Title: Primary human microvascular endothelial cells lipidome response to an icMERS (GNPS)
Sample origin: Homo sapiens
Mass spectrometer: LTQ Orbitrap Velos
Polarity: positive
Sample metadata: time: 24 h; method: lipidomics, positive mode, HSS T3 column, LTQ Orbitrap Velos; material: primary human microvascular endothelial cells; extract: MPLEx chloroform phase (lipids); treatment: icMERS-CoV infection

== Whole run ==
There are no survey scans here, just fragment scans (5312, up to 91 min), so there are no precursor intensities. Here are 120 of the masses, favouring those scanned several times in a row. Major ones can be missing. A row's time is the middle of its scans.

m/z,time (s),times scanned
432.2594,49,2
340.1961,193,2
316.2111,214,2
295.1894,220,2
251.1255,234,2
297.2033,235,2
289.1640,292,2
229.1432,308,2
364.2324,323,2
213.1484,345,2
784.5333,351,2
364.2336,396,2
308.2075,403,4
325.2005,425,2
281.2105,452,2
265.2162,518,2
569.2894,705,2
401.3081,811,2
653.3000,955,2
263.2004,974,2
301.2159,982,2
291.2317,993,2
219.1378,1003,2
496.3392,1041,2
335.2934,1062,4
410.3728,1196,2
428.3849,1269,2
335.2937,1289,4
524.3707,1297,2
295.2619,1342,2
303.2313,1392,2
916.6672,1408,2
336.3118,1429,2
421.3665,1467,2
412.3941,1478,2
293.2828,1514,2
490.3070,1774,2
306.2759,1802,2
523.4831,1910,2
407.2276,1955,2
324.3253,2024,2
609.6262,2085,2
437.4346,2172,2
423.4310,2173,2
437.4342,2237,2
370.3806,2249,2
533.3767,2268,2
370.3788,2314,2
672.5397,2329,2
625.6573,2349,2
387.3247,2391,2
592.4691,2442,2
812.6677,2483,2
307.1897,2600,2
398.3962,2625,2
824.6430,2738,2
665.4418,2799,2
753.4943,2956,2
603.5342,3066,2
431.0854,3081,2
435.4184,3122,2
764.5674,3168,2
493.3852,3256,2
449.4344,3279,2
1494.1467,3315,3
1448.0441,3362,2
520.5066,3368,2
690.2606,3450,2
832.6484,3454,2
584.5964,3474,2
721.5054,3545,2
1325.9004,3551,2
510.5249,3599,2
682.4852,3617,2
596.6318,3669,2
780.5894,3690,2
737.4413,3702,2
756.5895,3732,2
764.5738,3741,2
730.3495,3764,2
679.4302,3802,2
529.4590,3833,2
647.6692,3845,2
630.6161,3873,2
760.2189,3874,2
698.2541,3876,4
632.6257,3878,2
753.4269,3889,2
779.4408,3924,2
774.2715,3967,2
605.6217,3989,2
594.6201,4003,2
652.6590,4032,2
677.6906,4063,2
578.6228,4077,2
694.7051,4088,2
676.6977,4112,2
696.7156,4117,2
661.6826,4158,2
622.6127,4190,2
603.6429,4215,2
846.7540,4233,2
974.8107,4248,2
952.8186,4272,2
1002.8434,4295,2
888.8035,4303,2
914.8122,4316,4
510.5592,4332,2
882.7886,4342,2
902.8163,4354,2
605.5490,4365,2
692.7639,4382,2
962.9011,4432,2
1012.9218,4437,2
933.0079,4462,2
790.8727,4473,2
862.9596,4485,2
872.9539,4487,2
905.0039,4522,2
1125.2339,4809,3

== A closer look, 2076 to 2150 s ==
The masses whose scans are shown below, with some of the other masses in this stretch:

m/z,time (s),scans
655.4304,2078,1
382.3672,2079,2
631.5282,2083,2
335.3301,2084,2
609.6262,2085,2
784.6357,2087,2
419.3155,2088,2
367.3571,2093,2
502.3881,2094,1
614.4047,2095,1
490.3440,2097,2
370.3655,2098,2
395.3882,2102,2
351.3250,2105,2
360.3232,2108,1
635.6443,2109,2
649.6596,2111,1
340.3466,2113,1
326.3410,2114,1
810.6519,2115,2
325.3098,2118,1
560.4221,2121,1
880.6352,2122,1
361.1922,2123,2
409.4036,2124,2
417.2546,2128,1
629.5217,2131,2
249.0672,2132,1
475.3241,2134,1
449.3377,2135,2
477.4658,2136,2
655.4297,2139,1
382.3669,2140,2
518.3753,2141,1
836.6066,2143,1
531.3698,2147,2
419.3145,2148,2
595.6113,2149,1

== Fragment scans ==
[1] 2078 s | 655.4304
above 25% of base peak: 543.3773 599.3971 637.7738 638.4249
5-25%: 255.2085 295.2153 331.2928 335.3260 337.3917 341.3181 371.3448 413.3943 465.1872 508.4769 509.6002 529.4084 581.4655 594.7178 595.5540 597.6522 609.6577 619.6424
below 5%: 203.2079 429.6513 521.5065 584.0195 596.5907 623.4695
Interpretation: Tentative composition C38H59N2O7+. Another ion of the same compound would help confirm this.

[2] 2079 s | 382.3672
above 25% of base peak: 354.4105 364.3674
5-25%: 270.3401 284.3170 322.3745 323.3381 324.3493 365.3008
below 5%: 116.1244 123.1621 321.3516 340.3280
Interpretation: Tentative composition C24H48NO2+. Much of the strong signal is not assigned to this ion.

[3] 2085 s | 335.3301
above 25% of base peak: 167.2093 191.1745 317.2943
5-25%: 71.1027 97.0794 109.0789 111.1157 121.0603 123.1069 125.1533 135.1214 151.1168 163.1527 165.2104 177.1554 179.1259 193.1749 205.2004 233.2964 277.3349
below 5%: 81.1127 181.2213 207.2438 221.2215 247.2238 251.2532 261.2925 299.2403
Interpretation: Ion formula C23H43O+; adduct and structure open. This scan alone may not settle the call. Much of the strong signal is not assigned to this ion.

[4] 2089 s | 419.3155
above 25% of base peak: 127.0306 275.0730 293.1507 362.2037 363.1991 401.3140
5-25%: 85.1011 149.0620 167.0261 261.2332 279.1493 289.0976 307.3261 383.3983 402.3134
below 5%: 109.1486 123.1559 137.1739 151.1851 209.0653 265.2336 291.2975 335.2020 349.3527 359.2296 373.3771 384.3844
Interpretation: Tentative composition C26H43O4+. This scan alone may not settle the call. Much of the strong signal is not assigned to this ion.

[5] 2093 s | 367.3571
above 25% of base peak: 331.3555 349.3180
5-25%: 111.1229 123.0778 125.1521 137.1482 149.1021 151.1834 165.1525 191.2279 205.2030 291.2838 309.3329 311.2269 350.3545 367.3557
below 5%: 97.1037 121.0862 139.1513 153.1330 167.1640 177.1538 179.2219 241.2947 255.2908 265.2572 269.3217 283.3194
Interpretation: Ion formula C24H47O2+; adduct and structure open. This scan alone may not settle the call. Much of the strong signal is not assigned to this ion.

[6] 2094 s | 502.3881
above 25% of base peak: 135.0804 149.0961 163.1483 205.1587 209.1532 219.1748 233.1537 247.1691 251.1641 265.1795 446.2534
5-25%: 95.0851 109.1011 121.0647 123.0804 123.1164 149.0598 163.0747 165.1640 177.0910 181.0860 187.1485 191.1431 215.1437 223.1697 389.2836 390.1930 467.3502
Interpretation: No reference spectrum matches. Tentative formulas, best first: C31H52NO4+ 0.89. If C31H52NO4+: peaks explained: 467.3502 C31H47O3+, 389.2836 C28H37O+, 265.1795 C16H25O3+, 251.1641 C15H23O3+, 247.1691 C16H23O2+, 233.1537 C15H21O2+, 223.1697 C14H23O2+, 219.1748 C15H23O+, 215.1437 C15H19O+, 209.1532 C13H21O2+, 205.1587 C14H21O+, 191.1431 C13H19O+, 187.1485 C14H19+, 181.0860 C10H13O3+, 177.0910 C11H13O2+, 165.1640 C12H21+, 163.1483 C12H19+, 163.0747 C10H11O2+, 149.0961 C10H13O+, 149.0598 C9H9O2+, 135.0804 C9H11O+, 123.1164 C9H15+, 123.0804 C8H11O+, 121.0647 C8H9O+, 109.1011 C8H13+, 95.0851 C7H11+. Neutral losses: H2O + NH3 to 467.3502.

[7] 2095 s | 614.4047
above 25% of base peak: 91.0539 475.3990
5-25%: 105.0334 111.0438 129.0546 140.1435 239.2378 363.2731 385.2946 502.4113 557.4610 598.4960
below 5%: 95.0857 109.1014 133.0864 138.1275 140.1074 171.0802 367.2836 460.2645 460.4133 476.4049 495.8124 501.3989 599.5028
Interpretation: Tentative composition C36H56NO7+. (p = 0.68).
Fragment ions: 385.2946 C22H41O5+; 363.2731 C19H39O6+; 239.2378 C16H31O+; 129.0546 C6H9O3+; 111.0438 C6H7O2+; 105.0334 C7H5O+; 91.0539 C7H7+
Possible structures for C36H52O7 [M+NH4]+ (probability): CC(C)CCCCCCCCCCCCC(=O)OCC(O)C1OC(c2ccccc2)OC2COC(c3ccccc3)OC21: 7%; CCCCCCCCCCCCCCCC(=O)OCC(O)C1OC(c2ccccc2)OC2COC(c3ccccc3)OC21: 5%; other: 88%

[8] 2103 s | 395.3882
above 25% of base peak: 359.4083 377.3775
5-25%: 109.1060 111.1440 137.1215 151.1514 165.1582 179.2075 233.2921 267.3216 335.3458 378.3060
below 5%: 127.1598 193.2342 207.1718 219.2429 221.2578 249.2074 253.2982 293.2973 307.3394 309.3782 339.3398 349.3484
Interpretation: Likely formula C26H50O2 ([M+H]+, ion C26H51O2+). (p = 0.80).
Fragment ions: 377.3775 C26H49O+ (H2O lost)

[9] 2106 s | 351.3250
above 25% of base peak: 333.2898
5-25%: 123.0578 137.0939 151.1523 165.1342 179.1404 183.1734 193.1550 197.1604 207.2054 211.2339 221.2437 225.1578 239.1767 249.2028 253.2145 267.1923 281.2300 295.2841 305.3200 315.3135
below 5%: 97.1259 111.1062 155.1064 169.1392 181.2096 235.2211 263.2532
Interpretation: Ion formula C23H43O2+; adduct and structure open. This scan alone may not settle the call. Much of the strong signal is not assigned to this ion.

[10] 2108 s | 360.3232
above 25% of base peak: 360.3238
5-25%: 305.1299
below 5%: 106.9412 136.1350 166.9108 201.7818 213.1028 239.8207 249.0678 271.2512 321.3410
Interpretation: Ion formula C22H43NNaO+; adduct and structure open. Another ion of the same compound would help confirm this.

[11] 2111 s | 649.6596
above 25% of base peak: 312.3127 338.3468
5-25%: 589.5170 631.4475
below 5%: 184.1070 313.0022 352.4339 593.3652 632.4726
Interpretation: Tentative composition C42H85N2O2+. (p = 0.61)

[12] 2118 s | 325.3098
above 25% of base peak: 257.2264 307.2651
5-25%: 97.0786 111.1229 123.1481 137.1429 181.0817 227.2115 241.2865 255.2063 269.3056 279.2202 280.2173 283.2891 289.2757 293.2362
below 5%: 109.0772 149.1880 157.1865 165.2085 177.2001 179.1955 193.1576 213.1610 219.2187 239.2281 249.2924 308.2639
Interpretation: Tentative composition C21H41O2+. This scan alone may not settle the call. Much of the strong signal is not assigned to this ion.

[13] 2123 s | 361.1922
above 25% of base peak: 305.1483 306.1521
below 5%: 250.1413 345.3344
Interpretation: Tentative composition C20H26FN2O3+. (p = 0.54).
Fragment ions: 306.1521 C20H19FN2+•
Possible structures for C20H25FN2O3 [M+H]+ (probability): Flobetapir, CNc1ccc(C=Cc2ccc(OCCOCCOCCF)nc2)cc1: 30%; other: 70%

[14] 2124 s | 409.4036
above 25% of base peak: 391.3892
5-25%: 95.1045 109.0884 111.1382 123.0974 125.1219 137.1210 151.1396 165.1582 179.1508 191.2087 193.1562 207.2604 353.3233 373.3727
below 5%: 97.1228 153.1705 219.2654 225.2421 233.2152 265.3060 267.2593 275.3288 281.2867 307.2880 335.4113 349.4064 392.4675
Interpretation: Ion formula C27H53O2+; adduct and structure open. This scan alone may not settle the call.

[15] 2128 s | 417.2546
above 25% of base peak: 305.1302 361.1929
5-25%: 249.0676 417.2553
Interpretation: Likely formula C25H37O3P ([M+H]+, ion C25H38O3P+). (p = 0.90). Likely class: Benzene and substituted derivatives.
Fragment ions: 417.2553 C25H38O3P+ precursor; 361.1929 C21H30O3P+ (C4H8 lost); 305.1302 C17H22O3P+; 249.0676 C13H14O3P+
Possible structures for C25H37O3P [M+H]+ (probability): CC(C)(C)c1ccc(OP(C)(=O)Oc2ccc(C(C)(C)C)cc2C(C)(C)C)cc1 (in silico): 8%; Cc1ccc(OP(O)Oc2ccc(C(C)(C)C)cc2C(C)(C)C)c(C(C)(C)C)c1: 5%; Cc1cc(C(C)(C)C)ccc1OP(O)Oc1ccc(C(C)(C)C)cc1C(C)(C)C: 4%; other: 83%

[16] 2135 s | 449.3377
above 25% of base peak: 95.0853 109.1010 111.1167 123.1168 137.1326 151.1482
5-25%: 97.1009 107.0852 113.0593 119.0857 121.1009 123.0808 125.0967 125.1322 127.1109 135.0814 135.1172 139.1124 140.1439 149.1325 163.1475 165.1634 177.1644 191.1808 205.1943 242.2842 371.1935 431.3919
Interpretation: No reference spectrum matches. Tentative formulas, best first: C26H45N2O4+ 0.35. By mass alone: 165.1634 C12H21+, 163.1475 C12H19+, 151.1482 C11H19+, 149.1325 C11H17+, 140.1439 C9H18N+, 139.1124 C9H15O+, 137.1326 C10H17+, 135.1172 C10H15+, 125.1322 C9H17+, 125.0967 C8H13O+, 123.1168 C9H15+, 123.0808 C8H11O+, 121.1009 C9H13+, 119.0857 C9H11+, 111.1167 C8H15+, 109.1010 C8H13+, 107.0852 C8H11+, 97.1009 C7H13+, 95.0853 C7H11+.

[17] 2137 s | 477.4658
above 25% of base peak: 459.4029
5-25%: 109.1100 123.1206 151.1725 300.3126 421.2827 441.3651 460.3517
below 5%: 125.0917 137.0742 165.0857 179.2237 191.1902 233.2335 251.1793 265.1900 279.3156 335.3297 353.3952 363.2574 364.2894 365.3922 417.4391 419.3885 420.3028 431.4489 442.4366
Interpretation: Ion formula C32H61O2+; adduct and structure open. This scan alone may not settle the call. Much of the strong signal is not assigned to this ion.

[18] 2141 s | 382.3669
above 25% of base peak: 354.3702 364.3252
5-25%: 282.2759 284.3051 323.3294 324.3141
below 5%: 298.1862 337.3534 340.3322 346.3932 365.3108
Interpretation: Tentative composition C24H48NO2+.

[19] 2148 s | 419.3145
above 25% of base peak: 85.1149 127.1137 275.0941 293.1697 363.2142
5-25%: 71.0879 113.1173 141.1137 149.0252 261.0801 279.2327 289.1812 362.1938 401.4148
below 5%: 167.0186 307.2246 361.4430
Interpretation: Likely formula C26H42O4 ([M+H]+, ion C26H43O4+). Much of the strong signal is not assigned to this ion.

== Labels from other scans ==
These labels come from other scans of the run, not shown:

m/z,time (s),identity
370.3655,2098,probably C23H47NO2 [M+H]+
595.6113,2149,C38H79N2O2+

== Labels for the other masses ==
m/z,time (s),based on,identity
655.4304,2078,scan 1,tentatively C38H59N2O7+
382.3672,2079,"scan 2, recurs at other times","tentatively C24H48NO2+ (the spectrum may be mixed) (perhaps background, or a peak's tail)"
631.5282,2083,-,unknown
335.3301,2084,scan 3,probably C23H43O+ (the spectrum may be mixed)
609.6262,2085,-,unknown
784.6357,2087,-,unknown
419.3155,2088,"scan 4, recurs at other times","tentatively C26H43O4+ (the spectrum may be mixed) (perhaps background, or a peak's tail)"
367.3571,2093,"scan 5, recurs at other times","probably C24H47O2+ (the spectrum may be mixed) (perhaps background, or a peak's tail)"
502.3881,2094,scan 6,unknown
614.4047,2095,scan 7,tentatively C36H56NO7+
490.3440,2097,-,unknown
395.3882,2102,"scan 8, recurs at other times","probably C26H50O2 [M+H]+ (perhaps background, or a peak's tail)"
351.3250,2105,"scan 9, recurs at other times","probably C23H43O2+ (the spectrum may be mixed) (perhaps background, or a peak's tail)"
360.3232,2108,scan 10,probably C22H43NNaO+
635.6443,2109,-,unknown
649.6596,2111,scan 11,tentatively C42H85N2O2+
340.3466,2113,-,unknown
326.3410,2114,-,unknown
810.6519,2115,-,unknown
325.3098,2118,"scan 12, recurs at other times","tentatively C21H41O2+ (the spectrum may be mixed) (perhaps background, or a peak's tail)"
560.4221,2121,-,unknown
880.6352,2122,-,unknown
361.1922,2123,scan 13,tentatively C20H26FN2O3+
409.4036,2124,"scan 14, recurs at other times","probably C27H53O2+ (perhaps background, or a peak's tail)"
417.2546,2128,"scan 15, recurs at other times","probably C25H37O3P [M+H]+ (perhaps background, or a peak's tail)"
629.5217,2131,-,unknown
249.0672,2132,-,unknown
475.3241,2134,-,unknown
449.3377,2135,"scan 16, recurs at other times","unknown (perhaps background, or a peak's tail)"
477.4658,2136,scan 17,probably C32H61O2+ (the spectrum may be mixed)
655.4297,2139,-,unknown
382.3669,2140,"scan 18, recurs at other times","tentatively C24H48NO2+ (perhaps background, or a peak's tail)"
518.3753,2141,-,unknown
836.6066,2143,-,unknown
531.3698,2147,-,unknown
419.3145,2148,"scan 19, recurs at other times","probably C26H42O4 [M+H]+ (the spectrum may be mixed) (perhaps background, or a peak's tail)"